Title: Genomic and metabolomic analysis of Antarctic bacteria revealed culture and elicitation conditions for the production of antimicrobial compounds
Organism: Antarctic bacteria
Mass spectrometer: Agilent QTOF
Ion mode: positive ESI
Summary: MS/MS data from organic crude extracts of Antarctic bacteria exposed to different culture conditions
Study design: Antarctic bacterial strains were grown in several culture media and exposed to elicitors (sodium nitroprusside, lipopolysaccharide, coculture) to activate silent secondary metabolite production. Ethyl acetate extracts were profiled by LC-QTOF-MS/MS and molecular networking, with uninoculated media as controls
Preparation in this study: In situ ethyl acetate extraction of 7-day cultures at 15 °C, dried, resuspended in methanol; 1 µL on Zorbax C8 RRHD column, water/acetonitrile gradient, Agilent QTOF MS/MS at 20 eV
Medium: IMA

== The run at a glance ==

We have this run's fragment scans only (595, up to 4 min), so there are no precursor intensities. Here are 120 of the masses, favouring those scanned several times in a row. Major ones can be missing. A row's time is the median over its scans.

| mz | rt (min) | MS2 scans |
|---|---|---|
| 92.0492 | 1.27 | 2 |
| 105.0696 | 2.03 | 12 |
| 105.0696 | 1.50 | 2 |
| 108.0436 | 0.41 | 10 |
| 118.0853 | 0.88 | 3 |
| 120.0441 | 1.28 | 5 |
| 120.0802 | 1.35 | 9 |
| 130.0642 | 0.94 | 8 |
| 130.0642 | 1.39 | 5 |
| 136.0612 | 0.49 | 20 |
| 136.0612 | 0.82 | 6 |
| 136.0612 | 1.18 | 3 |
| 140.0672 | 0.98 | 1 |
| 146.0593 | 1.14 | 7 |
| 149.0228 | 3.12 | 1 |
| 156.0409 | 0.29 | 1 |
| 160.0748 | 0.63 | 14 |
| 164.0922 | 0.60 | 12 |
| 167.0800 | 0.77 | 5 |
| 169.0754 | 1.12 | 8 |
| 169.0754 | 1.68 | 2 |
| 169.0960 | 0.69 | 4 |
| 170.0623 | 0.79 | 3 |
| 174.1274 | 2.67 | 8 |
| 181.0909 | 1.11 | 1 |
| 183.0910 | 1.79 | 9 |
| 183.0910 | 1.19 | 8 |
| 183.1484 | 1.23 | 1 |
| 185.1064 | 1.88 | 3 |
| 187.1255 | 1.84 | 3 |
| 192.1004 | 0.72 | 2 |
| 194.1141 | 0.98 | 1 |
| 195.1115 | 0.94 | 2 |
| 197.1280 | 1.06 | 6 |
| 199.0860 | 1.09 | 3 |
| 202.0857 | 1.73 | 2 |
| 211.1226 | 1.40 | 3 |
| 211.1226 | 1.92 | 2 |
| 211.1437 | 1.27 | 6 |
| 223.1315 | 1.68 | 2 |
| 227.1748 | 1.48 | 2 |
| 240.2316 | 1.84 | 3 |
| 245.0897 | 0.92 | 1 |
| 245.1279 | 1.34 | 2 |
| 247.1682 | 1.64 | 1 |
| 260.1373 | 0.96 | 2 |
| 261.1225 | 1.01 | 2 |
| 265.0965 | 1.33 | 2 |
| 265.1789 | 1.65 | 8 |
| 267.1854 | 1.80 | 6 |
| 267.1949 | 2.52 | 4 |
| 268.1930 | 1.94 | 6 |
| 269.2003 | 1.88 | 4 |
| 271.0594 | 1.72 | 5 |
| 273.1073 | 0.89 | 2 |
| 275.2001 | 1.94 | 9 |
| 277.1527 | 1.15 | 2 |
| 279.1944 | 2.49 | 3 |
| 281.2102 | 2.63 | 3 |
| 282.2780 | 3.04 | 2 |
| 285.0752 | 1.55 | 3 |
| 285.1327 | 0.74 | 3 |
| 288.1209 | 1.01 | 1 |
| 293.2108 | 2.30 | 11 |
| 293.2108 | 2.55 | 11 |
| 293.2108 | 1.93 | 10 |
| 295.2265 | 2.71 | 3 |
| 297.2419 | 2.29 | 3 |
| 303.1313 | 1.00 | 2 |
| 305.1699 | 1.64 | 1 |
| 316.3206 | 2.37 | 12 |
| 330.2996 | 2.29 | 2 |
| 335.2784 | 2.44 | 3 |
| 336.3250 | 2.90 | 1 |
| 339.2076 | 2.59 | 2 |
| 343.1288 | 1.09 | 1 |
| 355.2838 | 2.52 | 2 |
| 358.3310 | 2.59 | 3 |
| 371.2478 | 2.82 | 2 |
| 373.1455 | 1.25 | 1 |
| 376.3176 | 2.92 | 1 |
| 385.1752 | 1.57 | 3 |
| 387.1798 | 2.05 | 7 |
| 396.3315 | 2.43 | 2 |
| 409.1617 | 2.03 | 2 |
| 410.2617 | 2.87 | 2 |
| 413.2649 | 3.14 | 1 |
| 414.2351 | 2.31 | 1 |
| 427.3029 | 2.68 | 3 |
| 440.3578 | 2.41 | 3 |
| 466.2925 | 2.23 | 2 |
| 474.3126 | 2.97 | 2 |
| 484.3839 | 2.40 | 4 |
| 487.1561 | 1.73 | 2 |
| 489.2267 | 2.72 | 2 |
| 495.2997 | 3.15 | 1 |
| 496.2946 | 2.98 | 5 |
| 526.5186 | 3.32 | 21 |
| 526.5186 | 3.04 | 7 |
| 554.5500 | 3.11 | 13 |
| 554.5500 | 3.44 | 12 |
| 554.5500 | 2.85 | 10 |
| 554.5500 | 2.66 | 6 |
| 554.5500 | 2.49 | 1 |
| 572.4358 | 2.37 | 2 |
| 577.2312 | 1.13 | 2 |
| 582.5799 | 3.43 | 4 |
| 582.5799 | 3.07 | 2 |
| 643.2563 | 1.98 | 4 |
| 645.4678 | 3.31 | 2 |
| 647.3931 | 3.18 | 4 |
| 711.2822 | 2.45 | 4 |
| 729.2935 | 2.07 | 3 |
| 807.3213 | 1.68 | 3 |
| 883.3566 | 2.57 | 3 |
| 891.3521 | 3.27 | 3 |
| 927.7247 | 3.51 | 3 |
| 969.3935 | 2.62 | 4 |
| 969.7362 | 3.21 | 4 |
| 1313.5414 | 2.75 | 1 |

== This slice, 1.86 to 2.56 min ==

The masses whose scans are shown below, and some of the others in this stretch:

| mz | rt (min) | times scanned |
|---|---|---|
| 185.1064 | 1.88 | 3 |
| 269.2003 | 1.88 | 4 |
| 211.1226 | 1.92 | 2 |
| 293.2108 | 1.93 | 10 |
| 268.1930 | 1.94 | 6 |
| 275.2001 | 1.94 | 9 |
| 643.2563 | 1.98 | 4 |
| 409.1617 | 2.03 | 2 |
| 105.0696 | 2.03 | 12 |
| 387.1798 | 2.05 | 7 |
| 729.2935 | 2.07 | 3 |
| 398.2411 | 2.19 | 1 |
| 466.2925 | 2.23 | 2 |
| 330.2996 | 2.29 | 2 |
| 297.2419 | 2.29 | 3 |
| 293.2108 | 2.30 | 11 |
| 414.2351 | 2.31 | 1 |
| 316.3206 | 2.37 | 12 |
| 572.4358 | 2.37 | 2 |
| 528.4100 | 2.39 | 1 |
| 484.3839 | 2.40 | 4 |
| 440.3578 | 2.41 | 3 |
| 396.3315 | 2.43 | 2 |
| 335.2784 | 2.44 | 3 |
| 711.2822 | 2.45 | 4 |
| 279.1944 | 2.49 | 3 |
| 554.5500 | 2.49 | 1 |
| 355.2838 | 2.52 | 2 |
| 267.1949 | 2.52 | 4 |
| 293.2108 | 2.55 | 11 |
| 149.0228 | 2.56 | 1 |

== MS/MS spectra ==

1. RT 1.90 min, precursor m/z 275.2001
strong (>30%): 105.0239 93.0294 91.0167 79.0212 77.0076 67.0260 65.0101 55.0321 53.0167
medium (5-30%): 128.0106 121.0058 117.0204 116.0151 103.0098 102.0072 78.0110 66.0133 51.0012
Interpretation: Composition C18H27O2+; not identified further. A better scan would help confirm this. Much of the strong signal is not assigned to this ion.

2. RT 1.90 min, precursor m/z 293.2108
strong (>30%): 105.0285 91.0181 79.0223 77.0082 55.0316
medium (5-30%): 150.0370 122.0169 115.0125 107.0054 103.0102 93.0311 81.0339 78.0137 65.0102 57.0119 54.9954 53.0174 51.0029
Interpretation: Composition C18H29O3+; not identified further. A better scan would help confirm this. Much of the strong signal is not assigned to this ion.

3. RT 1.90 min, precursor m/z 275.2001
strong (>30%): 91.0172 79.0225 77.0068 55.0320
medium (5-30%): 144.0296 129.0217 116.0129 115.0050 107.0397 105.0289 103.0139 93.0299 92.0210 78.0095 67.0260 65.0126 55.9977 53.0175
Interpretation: Composition C18H27O2+; not identified further. A better scan would help confirm this. Much of the strong signal is not assigned to this ion.

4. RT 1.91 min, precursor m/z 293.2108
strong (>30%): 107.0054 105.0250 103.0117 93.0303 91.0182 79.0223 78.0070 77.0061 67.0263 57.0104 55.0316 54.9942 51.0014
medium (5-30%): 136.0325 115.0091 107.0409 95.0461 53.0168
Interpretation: Composition C18H29O3+; not identified further. A better scan would help confirm this. Much of the strong signal is not assigned to this ion.

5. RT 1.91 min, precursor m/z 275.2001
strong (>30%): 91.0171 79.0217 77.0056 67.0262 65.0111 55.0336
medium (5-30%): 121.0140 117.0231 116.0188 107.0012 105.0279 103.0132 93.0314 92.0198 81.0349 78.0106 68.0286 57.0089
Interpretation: Composition C18H27O2+; not identified further. A better scan would help confirm this. Much of the strong signal is not assigned to this ion.

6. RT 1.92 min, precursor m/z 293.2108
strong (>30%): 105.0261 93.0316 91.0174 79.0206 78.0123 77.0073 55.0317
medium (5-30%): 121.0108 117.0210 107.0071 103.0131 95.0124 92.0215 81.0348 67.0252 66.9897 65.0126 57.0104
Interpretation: Composition C18H29O3+; not identified further. A better scan would help confirm this. Much of the strong signal is not assigned to this ion.

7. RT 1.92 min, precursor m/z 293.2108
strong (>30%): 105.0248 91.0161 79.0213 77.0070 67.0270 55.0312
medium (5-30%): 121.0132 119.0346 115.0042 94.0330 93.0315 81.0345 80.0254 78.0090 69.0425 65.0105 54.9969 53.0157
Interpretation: Composition C18H29O3+; not identified further. A better scan would help confirm this. Much of the strong signal is not assigned to this ion.

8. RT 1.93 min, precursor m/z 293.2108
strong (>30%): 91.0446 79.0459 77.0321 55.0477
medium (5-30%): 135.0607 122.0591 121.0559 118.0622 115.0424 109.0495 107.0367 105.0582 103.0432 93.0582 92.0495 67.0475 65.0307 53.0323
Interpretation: Composition C18H29O3+; not identified further. A better scan would help confirm this. Much of the strong signal is not assigned to this ion.

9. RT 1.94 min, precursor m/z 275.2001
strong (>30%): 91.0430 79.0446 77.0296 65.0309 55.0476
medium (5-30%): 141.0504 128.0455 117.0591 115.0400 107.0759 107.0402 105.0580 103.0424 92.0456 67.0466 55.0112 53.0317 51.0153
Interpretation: Composition C18H27O2+; not identified further. A better scan would help confirm this. Much of the strong signal is not assigned to this ion.

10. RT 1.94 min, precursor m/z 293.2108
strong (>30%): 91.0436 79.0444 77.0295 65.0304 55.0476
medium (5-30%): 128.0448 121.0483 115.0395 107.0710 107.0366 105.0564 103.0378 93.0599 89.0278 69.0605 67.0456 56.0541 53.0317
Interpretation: Composition C18H29O3+; not identified further. A better scan would help confirm this. Much of the strong signal is not assigned to this ion.

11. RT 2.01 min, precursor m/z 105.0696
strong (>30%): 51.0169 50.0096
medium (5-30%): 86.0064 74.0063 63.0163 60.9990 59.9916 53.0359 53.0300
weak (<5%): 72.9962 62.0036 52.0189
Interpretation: Composition C8H9+; not identified further. Much of the strong signal is not assigned to this ion.

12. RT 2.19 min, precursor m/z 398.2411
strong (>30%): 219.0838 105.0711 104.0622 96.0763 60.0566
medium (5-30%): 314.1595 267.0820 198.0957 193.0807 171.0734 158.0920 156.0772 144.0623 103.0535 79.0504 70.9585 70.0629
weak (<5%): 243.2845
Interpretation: Best ion formula, uncertain: C21H33N3NaO3+. Another ion of the same compound would help confirm this. (p = 0.52).
Fragment ions: 103.0535: C8H7+; 105.0711: C8H9+; 144.0623: C4H11NNaO3+; 171.0734: C5H12N2NaO3+

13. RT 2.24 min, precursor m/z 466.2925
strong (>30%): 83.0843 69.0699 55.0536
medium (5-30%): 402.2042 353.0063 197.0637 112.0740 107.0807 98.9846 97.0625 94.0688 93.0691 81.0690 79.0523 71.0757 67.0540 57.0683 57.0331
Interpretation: Best ion formula, uncertain: C22H45NO7P+. (p = 0.83). Class: Glycerophospholipids.
Fragment ions: 55.0536: C4H7+; 57.0331: C3H5O+; 57.0683: C4H9+; 67.0540: C5H7+; 69.0699: C5H9+; 79.0523: C6H7+; 81.0690: C6H9+; 83.0843: C6H11+; 93.0691: C7H9+; 98.9846: H4O4P+; 112.0740: C6H10NO+

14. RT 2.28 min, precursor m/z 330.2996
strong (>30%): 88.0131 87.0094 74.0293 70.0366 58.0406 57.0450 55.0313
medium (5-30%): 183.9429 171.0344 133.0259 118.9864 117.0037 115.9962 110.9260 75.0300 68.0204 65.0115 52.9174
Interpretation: Composition C19H40NO3+; not identified further. A better scan would help confirm this. Much of the strong signal is not assigned to this ion.

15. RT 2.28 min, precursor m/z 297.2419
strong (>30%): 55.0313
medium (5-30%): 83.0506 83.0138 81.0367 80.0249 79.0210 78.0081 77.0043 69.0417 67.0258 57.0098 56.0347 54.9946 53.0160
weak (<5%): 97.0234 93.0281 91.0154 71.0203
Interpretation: Composition C18H33O3+; not identified further. A better scan would help confirm this. Much of the strong signal is not assigned to this ion.

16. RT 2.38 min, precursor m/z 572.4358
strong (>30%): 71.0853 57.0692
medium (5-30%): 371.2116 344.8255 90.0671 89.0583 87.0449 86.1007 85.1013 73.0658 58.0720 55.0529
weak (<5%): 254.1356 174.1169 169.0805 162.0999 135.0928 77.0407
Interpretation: Tentatively CCCCCCCCCCOCCOCCOCCOCCOCCOCCOCCOCCOCCO or a related isomer (C28H58O10, [M+NH4]+). (p = 0.57). Class: Organooxygen compounds.
Fragment ions: 55.0529: C4H7+; 57.0692: C4H9+; 71.0853: C5H11+; 73.0658: C4H9O+; 85.1013: C6H13+; 87.0449: C4H7O2+; 89.0583: C4H9O2+

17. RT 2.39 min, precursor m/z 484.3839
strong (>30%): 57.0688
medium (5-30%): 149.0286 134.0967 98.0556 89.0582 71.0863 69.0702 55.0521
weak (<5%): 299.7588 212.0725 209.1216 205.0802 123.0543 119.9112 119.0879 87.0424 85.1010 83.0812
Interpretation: Likely formula C24H50O8 ([M+NH4]+, ion C24H54NO8+). (p = 0.88). Class: Organooxygen compounds.
Candidates for C24H50O8 [M+NH4]+, with the chance of each: CCCCCCCCCCOCCOCCOCCOCCOCCOCCOCCO 50%; CC(C)CCCCCCCOCCOCCOCCOCCOCCOCCOCCO 5%; CCCCCCCCOCCOCCOCCOCCOCCOCCOCCOCC 4%; something else 41%
Fragment ions: 57.0688: C4H9+; 69.0702: C5H9+; 71.0863: C5H11+; 89.0582: C4H9O2+

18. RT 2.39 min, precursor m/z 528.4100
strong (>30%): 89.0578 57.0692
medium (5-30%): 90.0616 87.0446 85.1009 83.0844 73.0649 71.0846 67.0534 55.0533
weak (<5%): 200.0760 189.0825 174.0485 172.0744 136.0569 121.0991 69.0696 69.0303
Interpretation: Tentatively CCCCCCCCCCOCCOCCOCCOCCOCCOCCOCCOCCO or a related isomer (C26H54O9, [M+NH4]+). (p = 0.61). Class: Organooxygen compounds.
Fragment ions: 55.0533: C4H7+; 57.0692: C4H9+; 67.0534: C5H7+; 71.0846: C5H11+; 73.0649: C4H9O+; 83.0844: C6H11+; 85.1009: C6H13+; 87.0446: C4H7O2+; 89.0578: C4H9O2+; 121.0991: C9H13+; 172.0744: C11H10NO+

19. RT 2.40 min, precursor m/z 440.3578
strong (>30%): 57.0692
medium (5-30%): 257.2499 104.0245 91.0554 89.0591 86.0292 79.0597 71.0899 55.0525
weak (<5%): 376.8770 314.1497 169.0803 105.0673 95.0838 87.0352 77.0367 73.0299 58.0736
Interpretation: Tentatively CCCCCCCCCCOCCOCCOCCOCCOCCOCCO or a related isomer (C22H46O7, [M+NH4]+). A better scan would help confirm this. (p = 0.64).
Fragment ions: 55.0525: C4H7+; 57.0692: C4H9+; 77.0367: C6H5+; 89.0591: C4H9O2+; 91.0554: C7H7+; 95.0838: C7H11+

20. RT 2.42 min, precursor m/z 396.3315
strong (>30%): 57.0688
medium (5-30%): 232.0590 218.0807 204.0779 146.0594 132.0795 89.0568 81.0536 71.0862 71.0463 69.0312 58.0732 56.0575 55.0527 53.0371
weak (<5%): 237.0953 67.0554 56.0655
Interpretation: Likely formula C20H42O6 ([M+NH4]+, ion C20H46NO6+). A better scan would help confirm this. (p = 0.71).
Candidates for C20H42O6 [M+NH4]+, with the chance of each: 2-[2-[2-[2-(2-decoxyethoxy)ethoxy]ethoxy]ethoxy]ethanol, CCCCCCCCCCOCCOCCOCCOCCOCCO 27%; 2-[2-[12-[2-(2-hydroxyethoxy)ethoxy]dodecoxy]ethoxy]ethanol, OCCOCCOCCCCCCCCCCCCOCCOCCO 6%; something else 67%
Fragment ions: 53.0371: C4H5+; 55.0527: C4H7+; 57.0688: C4H9+; 67.0554: C5H7+; 71.0862: C5H11+

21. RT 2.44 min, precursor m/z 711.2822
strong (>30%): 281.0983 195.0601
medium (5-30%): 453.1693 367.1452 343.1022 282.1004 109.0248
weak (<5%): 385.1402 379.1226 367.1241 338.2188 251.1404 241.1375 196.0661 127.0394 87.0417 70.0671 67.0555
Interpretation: Best ion formula, uncertain: C32H48NaO16+. (p = 0.66).
Fragment ions: 109.0248: C4H6NaO2+; 127.0394: C6H7O3+; 195.0601: C8H12NaO4+; 367.1241: C14H23O11+; 453.1693: C20H30NaO10+

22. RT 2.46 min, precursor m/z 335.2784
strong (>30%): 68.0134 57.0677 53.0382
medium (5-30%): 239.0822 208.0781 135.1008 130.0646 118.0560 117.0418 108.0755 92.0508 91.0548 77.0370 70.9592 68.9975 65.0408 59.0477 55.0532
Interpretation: Composition C18H39O5+; not identified further. A better scan would help confirm this. Much of the strong signal is not assigned to this ion.

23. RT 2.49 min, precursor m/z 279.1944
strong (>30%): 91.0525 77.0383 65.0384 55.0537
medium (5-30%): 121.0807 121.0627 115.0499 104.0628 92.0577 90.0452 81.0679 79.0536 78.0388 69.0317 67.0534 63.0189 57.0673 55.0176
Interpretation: Likely formula C17H26O3 ([M+H]+, ion C17H27O3+). (p = 0.80).
Candidates for C17H26O3 [M+H]+, with the chance of each: Panaxytriol, C=CC(O)C#CC#CCC(O)C(O)CCCCCCC 34%; something else 66%
Fragment ions: 55.0176: C3H3O+; 55.0537: C4H7+; 65.0384: C5H5+; 67.0534: C5H7+; 69.0317: C4H5O+; 77.0383: C6H5+; 79.0536: C6H7+; 91.0525: C7H7+

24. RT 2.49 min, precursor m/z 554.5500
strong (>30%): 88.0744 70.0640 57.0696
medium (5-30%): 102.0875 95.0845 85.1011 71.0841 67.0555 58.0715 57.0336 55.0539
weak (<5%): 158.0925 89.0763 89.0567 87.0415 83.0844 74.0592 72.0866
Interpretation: Best ion formula, uncertain: C35H72NO3+. (p = 0.88).
Fragment ions: 55.0539: C4H7+; 57.0336: C3H5O+; 57.0696: C4H9+; 67.0555: C5H7+; 71.0841: C5H11+; 85.1011: C6H13+; 95.0845: C7H11+

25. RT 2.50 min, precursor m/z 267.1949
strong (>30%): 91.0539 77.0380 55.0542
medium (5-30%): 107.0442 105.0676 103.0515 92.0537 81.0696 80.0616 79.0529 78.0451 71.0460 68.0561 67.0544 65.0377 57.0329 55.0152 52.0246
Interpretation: Likely formula C16H26O3 ([M+H]+, ion C16H27O3+). A better scan would help confirm this. (p = 0.75).
Fragment ions: 55.0542: C4H7+; 57.0329: C3H5O+; 65.0377: C5H5+; 67.0544: C5H7+; 77.0380: C6H5+; 79.0529: C6H7+; 81.0696: C6H9+; 91.0539: C7H7+

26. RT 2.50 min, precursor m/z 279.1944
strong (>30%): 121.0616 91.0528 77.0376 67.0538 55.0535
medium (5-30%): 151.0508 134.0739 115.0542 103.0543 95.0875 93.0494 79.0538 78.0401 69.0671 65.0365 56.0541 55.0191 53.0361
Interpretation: Best ion formula, uncertain: C17H27O3+. (p = 0.90).
Candidates for C17H26O3 [M+H]+, with the chance of each: Panaxytriol, C=CC(O)C#CC#CCC(O)C(O)CCCCCCC 20%; 3-dodec-11-ynylidene-5-(hydroxymethyl)oxolan-2-one, C#CCCCCCCCCCC=C1CC(CO)OC1=O 10%; Panaxacol, CCCCCCCC(O)C(O)CC#CC#CC(=O)CC 9%; Oploxyne a, CCCCCCCC1OC1C(O)C#CC#CC(O)CC 4%; something else 57%
Fragment ions: 55.0191: C3H3O+; 55.0535: C4H7+; 67.0538: C5H7+; 77.0376: C6H5+; 79.0538: C6H7+; 91.0528: C7H7+; 103.0543: C8H7+; 115.0542: C9H7+

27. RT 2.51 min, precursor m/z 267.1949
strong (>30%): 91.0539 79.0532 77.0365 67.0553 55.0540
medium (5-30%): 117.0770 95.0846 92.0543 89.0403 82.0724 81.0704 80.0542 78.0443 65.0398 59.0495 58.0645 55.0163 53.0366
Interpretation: Best ion formula, uncertain: C16H27O3+. A better scan would help confirm this. (p = 0.81).
Fragment ions: 55.0163: C3H3O+; 55.0540: C4H7+; 59.0495: C3H7O+; 65.0398: C5H5+; 67.0553: C5H7+; 79.0532: C6H7+; 81.0704: C6H9+; 91.0539: C7H7+; 95.0846: C7H11+

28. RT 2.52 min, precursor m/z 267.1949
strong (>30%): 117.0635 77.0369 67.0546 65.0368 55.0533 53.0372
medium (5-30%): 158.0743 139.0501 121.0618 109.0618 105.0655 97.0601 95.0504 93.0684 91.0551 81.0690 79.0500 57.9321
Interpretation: Best ion formula, uncertain: C16H27O3+. (p = 0.70).
Fragment ions: 53.0372: C4H5+; 55.0533: C4H7+; 65.0368: C5H5+; 67.0546: C5H7+; 77.0369: C6H5+; 81.0690: C6H9+; 91.0551: C7H7+; 93.0684: C7H9+; 95.0504: C6H7O+

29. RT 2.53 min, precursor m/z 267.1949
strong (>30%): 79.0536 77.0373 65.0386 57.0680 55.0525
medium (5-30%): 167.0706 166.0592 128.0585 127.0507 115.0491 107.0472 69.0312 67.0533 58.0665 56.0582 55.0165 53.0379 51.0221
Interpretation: Best ion formula, uncertain: C16H27O3+. (p = 0.61).
Fragment ions: 51.0221: C4H3+; 53.0379: C4H5+; 55.0165: C3H3O+; 55.0525: C4H7+; 65.0386: C5H5+; 67.0533: C5H7+; 77.0373: C6H5+; 79.0536: C6H7+; 107.0472: C7H7O+; 167.0706: C9H11O3+

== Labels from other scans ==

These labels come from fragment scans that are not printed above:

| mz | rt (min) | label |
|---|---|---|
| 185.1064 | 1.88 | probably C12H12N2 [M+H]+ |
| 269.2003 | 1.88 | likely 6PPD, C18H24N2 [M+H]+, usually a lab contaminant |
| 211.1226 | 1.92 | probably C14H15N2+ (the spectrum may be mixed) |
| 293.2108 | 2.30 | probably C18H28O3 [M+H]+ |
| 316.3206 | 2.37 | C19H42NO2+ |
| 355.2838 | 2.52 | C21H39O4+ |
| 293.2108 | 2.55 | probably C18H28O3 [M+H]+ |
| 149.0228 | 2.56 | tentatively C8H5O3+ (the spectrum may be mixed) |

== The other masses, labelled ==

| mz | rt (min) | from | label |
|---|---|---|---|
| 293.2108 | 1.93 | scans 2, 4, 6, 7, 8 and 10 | probably C18H29O3+ (the spectrum may be mixed) |
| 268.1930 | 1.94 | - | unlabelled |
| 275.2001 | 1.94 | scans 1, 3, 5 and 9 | probably C18H27O2+ (the spectrum may be mixed) |
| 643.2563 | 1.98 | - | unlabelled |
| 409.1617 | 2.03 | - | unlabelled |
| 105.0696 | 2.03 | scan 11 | probably C8H9+ (the spectrum may be mixed) |
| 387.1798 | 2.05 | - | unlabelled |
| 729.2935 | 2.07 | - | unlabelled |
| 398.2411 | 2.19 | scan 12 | tentatively C21H33N3NaO3+ |
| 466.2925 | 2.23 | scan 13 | tentatively C22H45NO7P+ |
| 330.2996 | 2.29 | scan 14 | probably C19H40NO3+ (the spectrum may be mixed) |
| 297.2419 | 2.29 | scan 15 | probably C18H33O3+ (the spectrum may be mixed) |
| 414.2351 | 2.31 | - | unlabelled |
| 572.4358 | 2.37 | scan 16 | tentatively CCCCCCCCCCOCCOCCOCCOCCOCCOCCOCCOCCOCCO or an isomer, C28H58O10 [M+NH4]+, usually a lab contaminant |
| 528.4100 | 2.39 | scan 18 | tentatively CCCCCCCCCCOCCOCCOCCOCCOCCOCCOCCOCCO or an isomer, C26H54O9 [M+NH4]+, usually a lab contaminant |
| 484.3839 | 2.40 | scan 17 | probably C24H50O8 [M+NH4]+, in a PEG-type series, so probably a contaminant |
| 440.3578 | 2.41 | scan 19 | tentatively CCCCCCCCCCOCCOCCOCCOCCOCCOCCO or an isomer, C22H46O7 [M+NH4]+, usually a lab contaminant |
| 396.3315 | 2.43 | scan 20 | probably C20H42O6 [M+NH4]+, in a PEG-type series, so probably a contaminant |
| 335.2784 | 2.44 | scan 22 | probably C18H39O5+ (the spectrum may be mixed) |
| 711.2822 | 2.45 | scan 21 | tentatively C32H48NaO16+ |
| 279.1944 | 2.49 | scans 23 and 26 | probably C17H26O3 [M+H]+ |
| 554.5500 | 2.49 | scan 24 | tentatively C35H72NO3+ |
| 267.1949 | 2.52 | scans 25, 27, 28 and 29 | probably C16H26O3 [M+H]+ |